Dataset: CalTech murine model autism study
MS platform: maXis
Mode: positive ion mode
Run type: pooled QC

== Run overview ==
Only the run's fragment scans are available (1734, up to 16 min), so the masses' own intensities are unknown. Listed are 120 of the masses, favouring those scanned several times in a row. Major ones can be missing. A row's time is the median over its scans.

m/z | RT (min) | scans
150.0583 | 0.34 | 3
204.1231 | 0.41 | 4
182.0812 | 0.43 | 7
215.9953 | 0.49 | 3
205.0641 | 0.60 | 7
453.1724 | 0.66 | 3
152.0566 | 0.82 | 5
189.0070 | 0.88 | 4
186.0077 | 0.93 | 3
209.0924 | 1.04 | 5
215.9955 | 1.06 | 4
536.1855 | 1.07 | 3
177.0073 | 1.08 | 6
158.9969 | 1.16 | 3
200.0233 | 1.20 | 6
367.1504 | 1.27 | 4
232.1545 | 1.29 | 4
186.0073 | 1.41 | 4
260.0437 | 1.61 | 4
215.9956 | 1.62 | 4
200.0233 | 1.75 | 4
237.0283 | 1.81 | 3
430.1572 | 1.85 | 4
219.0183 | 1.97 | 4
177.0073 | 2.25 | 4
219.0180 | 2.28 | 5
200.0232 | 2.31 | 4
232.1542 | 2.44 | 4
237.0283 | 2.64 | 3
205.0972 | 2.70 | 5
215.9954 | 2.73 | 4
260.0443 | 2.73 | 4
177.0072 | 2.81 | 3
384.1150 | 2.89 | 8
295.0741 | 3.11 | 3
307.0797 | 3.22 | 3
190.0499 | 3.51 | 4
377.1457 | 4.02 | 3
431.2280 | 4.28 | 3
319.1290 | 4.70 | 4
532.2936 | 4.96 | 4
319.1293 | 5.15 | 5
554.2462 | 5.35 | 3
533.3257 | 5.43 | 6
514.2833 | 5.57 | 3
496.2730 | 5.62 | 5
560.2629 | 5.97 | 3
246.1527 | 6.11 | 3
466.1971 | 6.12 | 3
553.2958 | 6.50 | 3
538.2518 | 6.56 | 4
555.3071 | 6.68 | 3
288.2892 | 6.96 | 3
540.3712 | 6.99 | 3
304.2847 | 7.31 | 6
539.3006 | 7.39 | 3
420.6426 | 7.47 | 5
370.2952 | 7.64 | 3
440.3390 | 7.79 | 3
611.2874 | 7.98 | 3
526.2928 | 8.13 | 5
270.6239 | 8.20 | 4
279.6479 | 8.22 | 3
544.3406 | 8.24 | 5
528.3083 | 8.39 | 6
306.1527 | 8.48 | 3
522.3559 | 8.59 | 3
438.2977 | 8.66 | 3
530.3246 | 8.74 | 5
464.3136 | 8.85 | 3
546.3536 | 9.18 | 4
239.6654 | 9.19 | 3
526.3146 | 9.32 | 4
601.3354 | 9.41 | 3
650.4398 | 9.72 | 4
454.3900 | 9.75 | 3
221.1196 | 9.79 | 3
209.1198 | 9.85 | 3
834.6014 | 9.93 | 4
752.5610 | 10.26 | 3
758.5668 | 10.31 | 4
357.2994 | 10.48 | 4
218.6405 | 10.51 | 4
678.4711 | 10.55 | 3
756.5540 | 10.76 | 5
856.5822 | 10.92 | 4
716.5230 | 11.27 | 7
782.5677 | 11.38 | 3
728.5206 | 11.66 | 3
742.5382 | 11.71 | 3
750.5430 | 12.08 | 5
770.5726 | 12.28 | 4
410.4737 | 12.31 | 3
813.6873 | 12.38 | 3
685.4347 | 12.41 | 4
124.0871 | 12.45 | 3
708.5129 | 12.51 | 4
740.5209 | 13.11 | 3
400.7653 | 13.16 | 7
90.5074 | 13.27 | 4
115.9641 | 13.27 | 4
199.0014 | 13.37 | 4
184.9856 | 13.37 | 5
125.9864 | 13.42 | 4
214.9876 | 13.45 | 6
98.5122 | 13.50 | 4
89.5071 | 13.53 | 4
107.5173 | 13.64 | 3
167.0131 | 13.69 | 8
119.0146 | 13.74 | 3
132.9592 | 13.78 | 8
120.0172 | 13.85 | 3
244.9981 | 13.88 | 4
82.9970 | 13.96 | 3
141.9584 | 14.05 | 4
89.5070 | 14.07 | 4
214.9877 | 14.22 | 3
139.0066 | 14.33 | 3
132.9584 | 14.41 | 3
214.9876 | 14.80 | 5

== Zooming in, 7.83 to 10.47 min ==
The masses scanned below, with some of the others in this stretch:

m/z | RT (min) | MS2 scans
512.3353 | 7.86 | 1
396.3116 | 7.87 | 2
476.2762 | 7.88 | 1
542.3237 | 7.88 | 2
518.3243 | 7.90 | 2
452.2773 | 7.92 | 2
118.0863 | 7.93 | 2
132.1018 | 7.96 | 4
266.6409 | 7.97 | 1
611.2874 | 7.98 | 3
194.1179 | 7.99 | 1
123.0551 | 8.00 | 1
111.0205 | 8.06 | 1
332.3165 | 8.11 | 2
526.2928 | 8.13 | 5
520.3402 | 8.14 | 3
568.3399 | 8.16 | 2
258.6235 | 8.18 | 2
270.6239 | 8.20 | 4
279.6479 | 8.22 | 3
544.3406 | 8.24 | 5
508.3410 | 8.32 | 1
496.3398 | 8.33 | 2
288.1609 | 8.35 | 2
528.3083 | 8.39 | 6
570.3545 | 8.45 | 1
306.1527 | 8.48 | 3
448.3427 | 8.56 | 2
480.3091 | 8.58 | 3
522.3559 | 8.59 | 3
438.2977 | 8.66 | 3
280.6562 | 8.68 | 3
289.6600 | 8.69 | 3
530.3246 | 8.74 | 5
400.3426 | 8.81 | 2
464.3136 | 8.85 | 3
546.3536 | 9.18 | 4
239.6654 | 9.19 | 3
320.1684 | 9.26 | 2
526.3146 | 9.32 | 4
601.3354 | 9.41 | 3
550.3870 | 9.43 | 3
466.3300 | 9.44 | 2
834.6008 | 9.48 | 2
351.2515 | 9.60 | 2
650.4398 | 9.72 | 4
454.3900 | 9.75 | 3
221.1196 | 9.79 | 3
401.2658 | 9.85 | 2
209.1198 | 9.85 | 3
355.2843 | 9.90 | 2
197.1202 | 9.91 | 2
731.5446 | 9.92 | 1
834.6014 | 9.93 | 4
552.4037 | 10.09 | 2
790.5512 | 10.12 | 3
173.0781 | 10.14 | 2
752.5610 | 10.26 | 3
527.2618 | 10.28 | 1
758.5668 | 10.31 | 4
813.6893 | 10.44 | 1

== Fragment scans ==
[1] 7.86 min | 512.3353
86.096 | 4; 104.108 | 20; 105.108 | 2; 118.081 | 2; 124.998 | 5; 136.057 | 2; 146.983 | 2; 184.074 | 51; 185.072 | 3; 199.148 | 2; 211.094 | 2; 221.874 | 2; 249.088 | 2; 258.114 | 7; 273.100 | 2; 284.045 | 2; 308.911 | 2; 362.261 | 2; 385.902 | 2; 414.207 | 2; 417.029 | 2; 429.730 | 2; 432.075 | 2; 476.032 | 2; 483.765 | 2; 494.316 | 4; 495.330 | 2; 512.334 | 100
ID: Ion C24H51NO8P+, likely [M+H]+ of C24H50NO8P; structure open. Likely class: Glycerophospholipids.
Peak formulas, by exact mass: m/z 86.096 C5H12N+ | m/z 184.074 C5H15NO4P+ | m/z 249.088 C10H18O5P+ | m/z 512.334 C24H51NO8P+ (precursor)

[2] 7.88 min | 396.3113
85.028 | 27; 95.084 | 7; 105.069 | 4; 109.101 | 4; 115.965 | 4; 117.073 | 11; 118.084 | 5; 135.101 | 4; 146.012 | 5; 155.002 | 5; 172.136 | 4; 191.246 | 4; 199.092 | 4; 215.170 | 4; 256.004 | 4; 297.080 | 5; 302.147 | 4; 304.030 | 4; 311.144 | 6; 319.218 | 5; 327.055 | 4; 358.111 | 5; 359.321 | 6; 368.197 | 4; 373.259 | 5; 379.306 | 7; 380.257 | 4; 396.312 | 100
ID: Composition C23H42NO4+; not identified further.

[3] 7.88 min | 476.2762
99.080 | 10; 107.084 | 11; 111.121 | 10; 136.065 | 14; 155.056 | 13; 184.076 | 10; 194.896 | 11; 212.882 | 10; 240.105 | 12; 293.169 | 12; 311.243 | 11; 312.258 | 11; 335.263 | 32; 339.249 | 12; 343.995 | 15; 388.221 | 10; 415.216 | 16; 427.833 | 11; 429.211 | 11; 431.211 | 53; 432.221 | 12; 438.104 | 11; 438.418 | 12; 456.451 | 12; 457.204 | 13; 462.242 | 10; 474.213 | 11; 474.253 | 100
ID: Composition C23H43NO7P+; not identified further. A better scan would help confirm this. Some main peaks are unassigned, so the spectrum may be mixed.

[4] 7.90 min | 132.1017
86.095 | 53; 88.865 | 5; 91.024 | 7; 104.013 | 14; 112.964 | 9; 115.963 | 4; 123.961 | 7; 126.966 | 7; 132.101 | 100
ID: Composition C6H14NO2+; not identified further.

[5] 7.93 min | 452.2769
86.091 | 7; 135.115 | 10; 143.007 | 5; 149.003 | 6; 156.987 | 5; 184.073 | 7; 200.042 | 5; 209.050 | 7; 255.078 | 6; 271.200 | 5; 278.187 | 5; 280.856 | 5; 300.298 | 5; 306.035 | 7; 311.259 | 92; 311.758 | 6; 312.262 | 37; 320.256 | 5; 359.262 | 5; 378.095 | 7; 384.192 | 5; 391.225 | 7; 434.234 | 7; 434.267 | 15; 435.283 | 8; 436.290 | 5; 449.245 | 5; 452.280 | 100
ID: Level 4: C21H43NO7P+.
Peak formulas, by exact mass: m/z 184.073 C5H15NO4P+ | m/z 278.187 C13H29NO3P+ | m/z 311.259 C19H35O3+ | m/z 391.225 C19H36O6P+ | m/z 434.267 C21H41NO6P+ | m/z 452.280 C21H43NO7P+ (precursor)

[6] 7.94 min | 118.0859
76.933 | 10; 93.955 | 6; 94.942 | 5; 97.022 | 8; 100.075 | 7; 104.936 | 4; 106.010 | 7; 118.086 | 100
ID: Ion formula probably C5H12NO2+.

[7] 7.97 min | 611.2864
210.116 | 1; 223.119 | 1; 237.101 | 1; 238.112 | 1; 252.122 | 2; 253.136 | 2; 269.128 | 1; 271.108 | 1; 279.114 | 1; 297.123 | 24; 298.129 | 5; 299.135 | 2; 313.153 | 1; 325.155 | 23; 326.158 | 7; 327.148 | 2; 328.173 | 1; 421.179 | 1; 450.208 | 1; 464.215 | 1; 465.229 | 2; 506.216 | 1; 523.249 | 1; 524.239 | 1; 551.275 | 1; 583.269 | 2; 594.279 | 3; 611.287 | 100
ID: Ion formula probably C35H39N4O6+.
Ranked candidates for C35H38N4O6 [M+H]+: 7% C=CC1=C(C)C(C=c2[nH]c(=Cc3[nH]c(C=C4NC(=O)C(C)=C4C=C)c(C)c3CCC(=O)OCC)c(CCC(=O)O)c2C)=NC1=O (in silico) | 6% C=CC1=C(C)C(O)=NC1=Cc1[nH]c(C=C2N=C(C=C3N=C(O)C(C=C)=C3C)C(C)=C2CCC(=O)OC)c(CCC(=O)OC)c1C | 3% C=CC1=C(C)C(=Cc2[nH]c(C=c3[nH]c(=CC4=NC(=O)C(C)=C4C=C)c(C)c3CCC(=O)O)c(CCC(=O)OCC)c2C)NC1=O (in silico) | 84% not listed
Peak formulas, by exact mass: m/z 223.119 C10H15N4O2+ | m/z 252.122 C13H18NO4+ | m/z 269.128 C16H17N2O2+ | m/z 271.108 C15H15N2O3+ | m/z 279.114 C17H15N2O2+ | m/z 297.123 C17H17N2O3+ | m/z 325.155 C19H21N2O3+ | m/z 327.148 C22H19N2O+ | m/z 421.179 C29H25O3+ | m/z 450.208 C30H28NO3+ | m/z 464.215 C33H26N3+ | m/z 465.229 C29H29N4O2+ | m/z 611.287 C35H39N4O6+ (precursor)

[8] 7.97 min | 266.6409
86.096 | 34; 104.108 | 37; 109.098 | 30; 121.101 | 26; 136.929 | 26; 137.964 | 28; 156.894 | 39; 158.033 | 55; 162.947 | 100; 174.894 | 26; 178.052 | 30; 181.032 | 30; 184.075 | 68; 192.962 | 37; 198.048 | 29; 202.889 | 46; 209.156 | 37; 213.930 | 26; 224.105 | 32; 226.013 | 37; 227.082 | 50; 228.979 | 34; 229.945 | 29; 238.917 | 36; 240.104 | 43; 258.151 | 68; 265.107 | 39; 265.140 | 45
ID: No formula scored well. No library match.

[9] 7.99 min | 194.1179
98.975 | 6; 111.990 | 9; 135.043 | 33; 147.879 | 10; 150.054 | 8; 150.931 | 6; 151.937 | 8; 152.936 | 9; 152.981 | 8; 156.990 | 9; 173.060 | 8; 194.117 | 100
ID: Ion formula probably C11H16NO2+. A better scan would help confirm this.

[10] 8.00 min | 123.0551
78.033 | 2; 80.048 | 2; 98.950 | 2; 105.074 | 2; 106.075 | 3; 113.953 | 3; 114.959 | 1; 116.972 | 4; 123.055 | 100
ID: Ion formula probably C6H7N2O+.

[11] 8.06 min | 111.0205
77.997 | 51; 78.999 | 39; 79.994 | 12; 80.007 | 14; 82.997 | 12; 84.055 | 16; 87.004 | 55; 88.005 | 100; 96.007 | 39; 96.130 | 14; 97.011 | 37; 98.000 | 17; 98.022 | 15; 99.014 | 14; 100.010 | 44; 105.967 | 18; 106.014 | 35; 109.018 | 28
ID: No formula scored well. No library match.

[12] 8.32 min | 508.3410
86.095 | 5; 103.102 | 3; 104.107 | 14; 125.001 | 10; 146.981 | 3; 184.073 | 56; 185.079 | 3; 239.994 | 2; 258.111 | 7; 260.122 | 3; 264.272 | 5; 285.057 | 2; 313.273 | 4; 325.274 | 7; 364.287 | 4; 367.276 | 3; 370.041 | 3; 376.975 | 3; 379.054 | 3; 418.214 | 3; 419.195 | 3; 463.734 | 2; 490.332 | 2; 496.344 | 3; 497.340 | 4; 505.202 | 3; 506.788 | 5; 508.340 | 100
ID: A weak lead: LPC 17:1, C25H50NO7P, [M+H]+.
Peak formulas, by exact mass: m/z 104.107 C5H14NO+ | m/z 184.073 C5H15NO4P+ | m/z 258.111 C8H21NO6P+ | m/z 313.273 C19H37O3+ | m/z 325.274 C20H37O3+ | m/z 508.340 C25H51NO7P+ (precursor)

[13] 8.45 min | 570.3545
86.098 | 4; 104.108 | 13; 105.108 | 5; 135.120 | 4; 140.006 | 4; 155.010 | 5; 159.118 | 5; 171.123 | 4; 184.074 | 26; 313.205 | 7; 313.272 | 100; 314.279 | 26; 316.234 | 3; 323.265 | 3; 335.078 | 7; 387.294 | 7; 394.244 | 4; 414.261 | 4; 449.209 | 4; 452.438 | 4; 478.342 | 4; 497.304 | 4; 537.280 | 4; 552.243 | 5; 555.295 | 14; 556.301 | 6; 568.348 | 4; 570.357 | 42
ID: Ion formula probably C30H53NO7P+.

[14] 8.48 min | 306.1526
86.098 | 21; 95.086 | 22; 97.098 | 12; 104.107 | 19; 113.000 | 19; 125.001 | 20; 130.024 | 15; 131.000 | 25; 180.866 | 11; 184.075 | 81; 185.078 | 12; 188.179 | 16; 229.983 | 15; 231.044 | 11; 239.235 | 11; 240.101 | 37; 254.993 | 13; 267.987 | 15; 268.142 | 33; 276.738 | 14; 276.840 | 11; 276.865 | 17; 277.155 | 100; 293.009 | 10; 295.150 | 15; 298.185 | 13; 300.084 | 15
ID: No formula scored well. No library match.

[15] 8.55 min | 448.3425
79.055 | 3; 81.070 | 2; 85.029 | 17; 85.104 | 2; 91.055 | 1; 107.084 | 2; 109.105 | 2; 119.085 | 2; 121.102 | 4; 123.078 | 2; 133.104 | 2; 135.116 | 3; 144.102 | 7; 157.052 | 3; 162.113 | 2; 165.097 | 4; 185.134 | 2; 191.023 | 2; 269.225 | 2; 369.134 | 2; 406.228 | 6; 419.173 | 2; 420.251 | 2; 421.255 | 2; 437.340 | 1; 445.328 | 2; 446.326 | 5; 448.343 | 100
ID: Composition C27H46NO4+; not identified further.
Peak formulas, by exact mass: m/z 79.055 C6H7+ | m/z 81.070 C6H9+ | m/z 85.029 C4H5O2+ | m/z 91.055 C7H7+ | m/z 119.085 C9H11+ | m/z 135.116 C10H15+ | m/z 144.102 C7H14NO2+ | m/z 157.052 C10H7NO+• | m/z 162.113 C7H16NO3+ | m/z 448.343 C27H46NO4+ (precursor)

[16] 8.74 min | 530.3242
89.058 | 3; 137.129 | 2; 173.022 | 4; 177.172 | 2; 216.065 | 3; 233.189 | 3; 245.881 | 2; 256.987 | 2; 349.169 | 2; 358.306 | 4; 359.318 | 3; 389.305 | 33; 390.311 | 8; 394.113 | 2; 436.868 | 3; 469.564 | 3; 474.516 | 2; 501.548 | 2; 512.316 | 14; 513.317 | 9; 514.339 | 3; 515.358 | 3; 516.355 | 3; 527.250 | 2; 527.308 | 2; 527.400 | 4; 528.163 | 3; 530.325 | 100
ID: Ion formula probably C27H49NO7P+. Likely class: Glycerophospholipids.
Peak formulas, by exact mass: m/z 173.022 C3H10O6P+ | m/z 216.065 C12H10NO3+ | m/z 233.189 C16H25O+ | m/z 389.305 C25H41O3+ | m/z 390.311 C25H42O3+• | m/z 530.325 C27H49NO7P+ (precursor)

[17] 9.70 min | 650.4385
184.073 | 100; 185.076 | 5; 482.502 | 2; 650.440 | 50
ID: Composition C33H65NO9P+; not identified further.
Peak formulas, by exact mass: m/z 184.073 C5H15NO4P+ | m/z 650.440 C33H65NO9P+ (precursor)

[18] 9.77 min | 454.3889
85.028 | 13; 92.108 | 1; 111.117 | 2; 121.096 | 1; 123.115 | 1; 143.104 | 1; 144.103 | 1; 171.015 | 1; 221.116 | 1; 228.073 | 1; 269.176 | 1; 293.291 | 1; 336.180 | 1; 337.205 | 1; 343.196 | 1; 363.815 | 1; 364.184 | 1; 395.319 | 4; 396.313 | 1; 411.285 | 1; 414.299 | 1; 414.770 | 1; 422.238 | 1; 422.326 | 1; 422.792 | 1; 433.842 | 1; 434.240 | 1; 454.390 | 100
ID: Composition C27H52NO4+; not identified further. Likely class: Fatty Acyls.
Peak formulas, by exact mass: m/z 85.028 C4H5O2+ | m/z 111.117 C8H15+ | m/z 144.103 C7H14NO2+ | m/z 221.116 C13H17O3+ | m/z 269.176 C15H25O4+ | m/z 454.390 C27H52NO4+ (precursor)

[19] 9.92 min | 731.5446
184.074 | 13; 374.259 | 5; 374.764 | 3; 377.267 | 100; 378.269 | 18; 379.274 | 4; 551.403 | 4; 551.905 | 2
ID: Composition C42H76NaO8+; not identified further. A better scan would help confirm this.
Peak formulas, by exact mass: m/z 377.267 C21H38NaO4+

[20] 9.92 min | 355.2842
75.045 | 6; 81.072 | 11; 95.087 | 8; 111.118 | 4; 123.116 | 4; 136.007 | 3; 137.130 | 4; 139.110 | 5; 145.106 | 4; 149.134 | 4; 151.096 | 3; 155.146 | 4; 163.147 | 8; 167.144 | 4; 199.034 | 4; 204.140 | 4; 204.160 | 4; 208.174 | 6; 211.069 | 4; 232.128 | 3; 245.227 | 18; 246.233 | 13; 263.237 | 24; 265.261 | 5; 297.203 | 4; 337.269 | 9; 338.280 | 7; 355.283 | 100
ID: Likely the lipid MG 18:2 (C21H38O4, [M+H]+).

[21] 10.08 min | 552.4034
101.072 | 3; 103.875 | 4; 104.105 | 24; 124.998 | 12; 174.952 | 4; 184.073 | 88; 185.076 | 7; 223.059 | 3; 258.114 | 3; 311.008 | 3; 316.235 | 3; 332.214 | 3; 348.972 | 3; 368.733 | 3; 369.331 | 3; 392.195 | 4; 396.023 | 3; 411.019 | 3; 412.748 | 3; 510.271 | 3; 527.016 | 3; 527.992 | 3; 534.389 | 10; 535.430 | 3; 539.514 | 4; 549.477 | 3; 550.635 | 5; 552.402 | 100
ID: A weak lead: LPC 20:0, C28H58NO7P, [M+H]+. A better scan would help confirm this.
Peak formulas, by exact mass: m/z 184.073 C5H15NO4P+ | m/z 552.402 C28H59NO7P+ (precursor)

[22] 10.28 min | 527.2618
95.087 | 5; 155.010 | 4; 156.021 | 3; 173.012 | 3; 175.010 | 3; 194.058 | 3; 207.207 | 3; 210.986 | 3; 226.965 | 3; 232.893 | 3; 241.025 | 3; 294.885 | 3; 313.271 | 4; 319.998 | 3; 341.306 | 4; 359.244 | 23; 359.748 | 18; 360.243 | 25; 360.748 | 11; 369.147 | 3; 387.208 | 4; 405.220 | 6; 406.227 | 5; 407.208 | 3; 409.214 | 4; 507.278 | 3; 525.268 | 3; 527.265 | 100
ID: Ion formula probably C28H40NaO8+.

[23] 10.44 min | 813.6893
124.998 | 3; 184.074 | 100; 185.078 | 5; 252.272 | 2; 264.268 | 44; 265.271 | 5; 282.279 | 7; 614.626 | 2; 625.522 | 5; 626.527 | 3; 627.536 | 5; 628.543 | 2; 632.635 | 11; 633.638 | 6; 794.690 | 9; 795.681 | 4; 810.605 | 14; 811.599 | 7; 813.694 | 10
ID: Ion C47H94N2O6P+, likely [M+H]+ of C47H93N2O6P; structure open. Likely class: Sphingolipids.
Peak formulas, by exact mass: m/z 184.074 C5H15NO4P+ | m/z 264.268 C18H34N+ | m/z 282.279 C18H36NO+ | m/z 632.635 C42H82NO2+ | m/z 813.694 C47H94N2O6P+ (precursor)

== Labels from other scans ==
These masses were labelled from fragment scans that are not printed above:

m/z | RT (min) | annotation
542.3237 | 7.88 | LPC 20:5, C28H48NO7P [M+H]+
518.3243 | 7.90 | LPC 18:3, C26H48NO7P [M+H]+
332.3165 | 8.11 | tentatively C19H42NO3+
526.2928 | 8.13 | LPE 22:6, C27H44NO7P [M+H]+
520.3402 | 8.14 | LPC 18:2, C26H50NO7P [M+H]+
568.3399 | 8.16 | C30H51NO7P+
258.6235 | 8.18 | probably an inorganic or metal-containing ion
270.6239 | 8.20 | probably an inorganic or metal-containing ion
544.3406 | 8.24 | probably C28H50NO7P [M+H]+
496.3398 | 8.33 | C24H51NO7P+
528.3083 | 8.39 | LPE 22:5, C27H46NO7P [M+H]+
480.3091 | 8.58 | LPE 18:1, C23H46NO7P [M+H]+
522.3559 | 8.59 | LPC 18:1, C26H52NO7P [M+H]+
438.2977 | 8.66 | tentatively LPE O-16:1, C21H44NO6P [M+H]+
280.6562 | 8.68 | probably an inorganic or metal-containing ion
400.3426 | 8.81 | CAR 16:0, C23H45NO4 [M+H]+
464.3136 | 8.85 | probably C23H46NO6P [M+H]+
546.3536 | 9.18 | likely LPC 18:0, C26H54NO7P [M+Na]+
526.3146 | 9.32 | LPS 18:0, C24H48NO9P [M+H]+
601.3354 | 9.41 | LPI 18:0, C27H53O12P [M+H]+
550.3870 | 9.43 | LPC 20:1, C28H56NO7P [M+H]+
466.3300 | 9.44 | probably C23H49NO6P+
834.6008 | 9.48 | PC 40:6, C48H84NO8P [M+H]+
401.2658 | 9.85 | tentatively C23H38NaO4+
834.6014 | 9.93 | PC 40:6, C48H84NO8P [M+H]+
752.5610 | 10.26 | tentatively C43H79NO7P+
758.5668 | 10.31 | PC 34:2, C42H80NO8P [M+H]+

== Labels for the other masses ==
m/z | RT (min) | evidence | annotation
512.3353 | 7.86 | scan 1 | probably C24H50NO8P [M+H]+
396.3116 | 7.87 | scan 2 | probably C23H42NO4+
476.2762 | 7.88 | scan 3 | probably C23H43NO7P+ (the spectrum may be mixed)
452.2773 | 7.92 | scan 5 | C21H43NO7P+
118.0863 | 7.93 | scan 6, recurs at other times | tentatively C5H12NO2+ (perhaps background, or a peak's tail)
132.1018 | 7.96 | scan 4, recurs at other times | probably C6H14NO2+ (perhaps background, or a peak's tail)
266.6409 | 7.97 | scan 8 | unassigned
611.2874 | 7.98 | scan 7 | tentatively C35H39N4O6+
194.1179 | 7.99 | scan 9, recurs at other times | tentatively C11H16NO2+ (perhaps background, or a peak's tail)
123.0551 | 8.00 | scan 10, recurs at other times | tentatively C6H7N2O+ (perhaps background, or a peak's tail)
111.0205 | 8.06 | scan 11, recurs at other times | unassigned (perhaps background, or a peak's tail)
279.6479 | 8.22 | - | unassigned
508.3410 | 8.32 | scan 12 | tentatively LPC 17:1, C25H50NO7P [M+H]+, often an added standard
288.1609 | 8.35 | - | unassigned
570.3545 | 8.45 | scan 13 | tentatively C30H53NO7P+
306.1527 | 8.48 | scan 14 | unassigned
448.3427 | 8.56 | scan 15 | C27H46NO4+
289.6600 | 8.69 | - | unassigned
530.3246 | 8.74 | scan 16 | tentatively C27H49NO7P+
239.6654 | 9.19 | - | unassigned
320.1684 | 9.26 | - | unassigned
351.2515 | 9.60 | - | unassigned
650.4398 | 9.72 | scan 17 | C33H65NO9P+
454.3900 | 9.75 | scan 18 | C27H52NO4+
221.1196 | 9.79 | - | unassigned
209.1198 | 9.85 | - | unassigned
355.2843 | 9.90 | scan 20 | likely MG 18:2, C21H38O4 [M+H]+
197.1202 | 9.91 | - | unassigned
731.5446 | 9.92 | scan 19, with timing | probably [2M+Na]+ of the molecule that gives 355.2843 (likely MG 18:2)
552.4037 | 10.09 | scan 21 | tentatively LPC 20:0, C28H58NO7P [M+H]+
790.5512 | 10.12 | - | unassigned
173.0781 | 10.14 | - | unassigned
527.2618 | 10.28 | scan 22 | tentatively C28H40NaO8+
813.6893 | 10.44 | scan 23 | probably C47H93N2O6P [M+H]+

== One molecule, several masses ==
- At 9.90 min, 2 masses probably come from one molecule, likely MG 18:2 (C21H38O4): 355.2843 [M+H]+ and 731.5446 [2M+Na]+.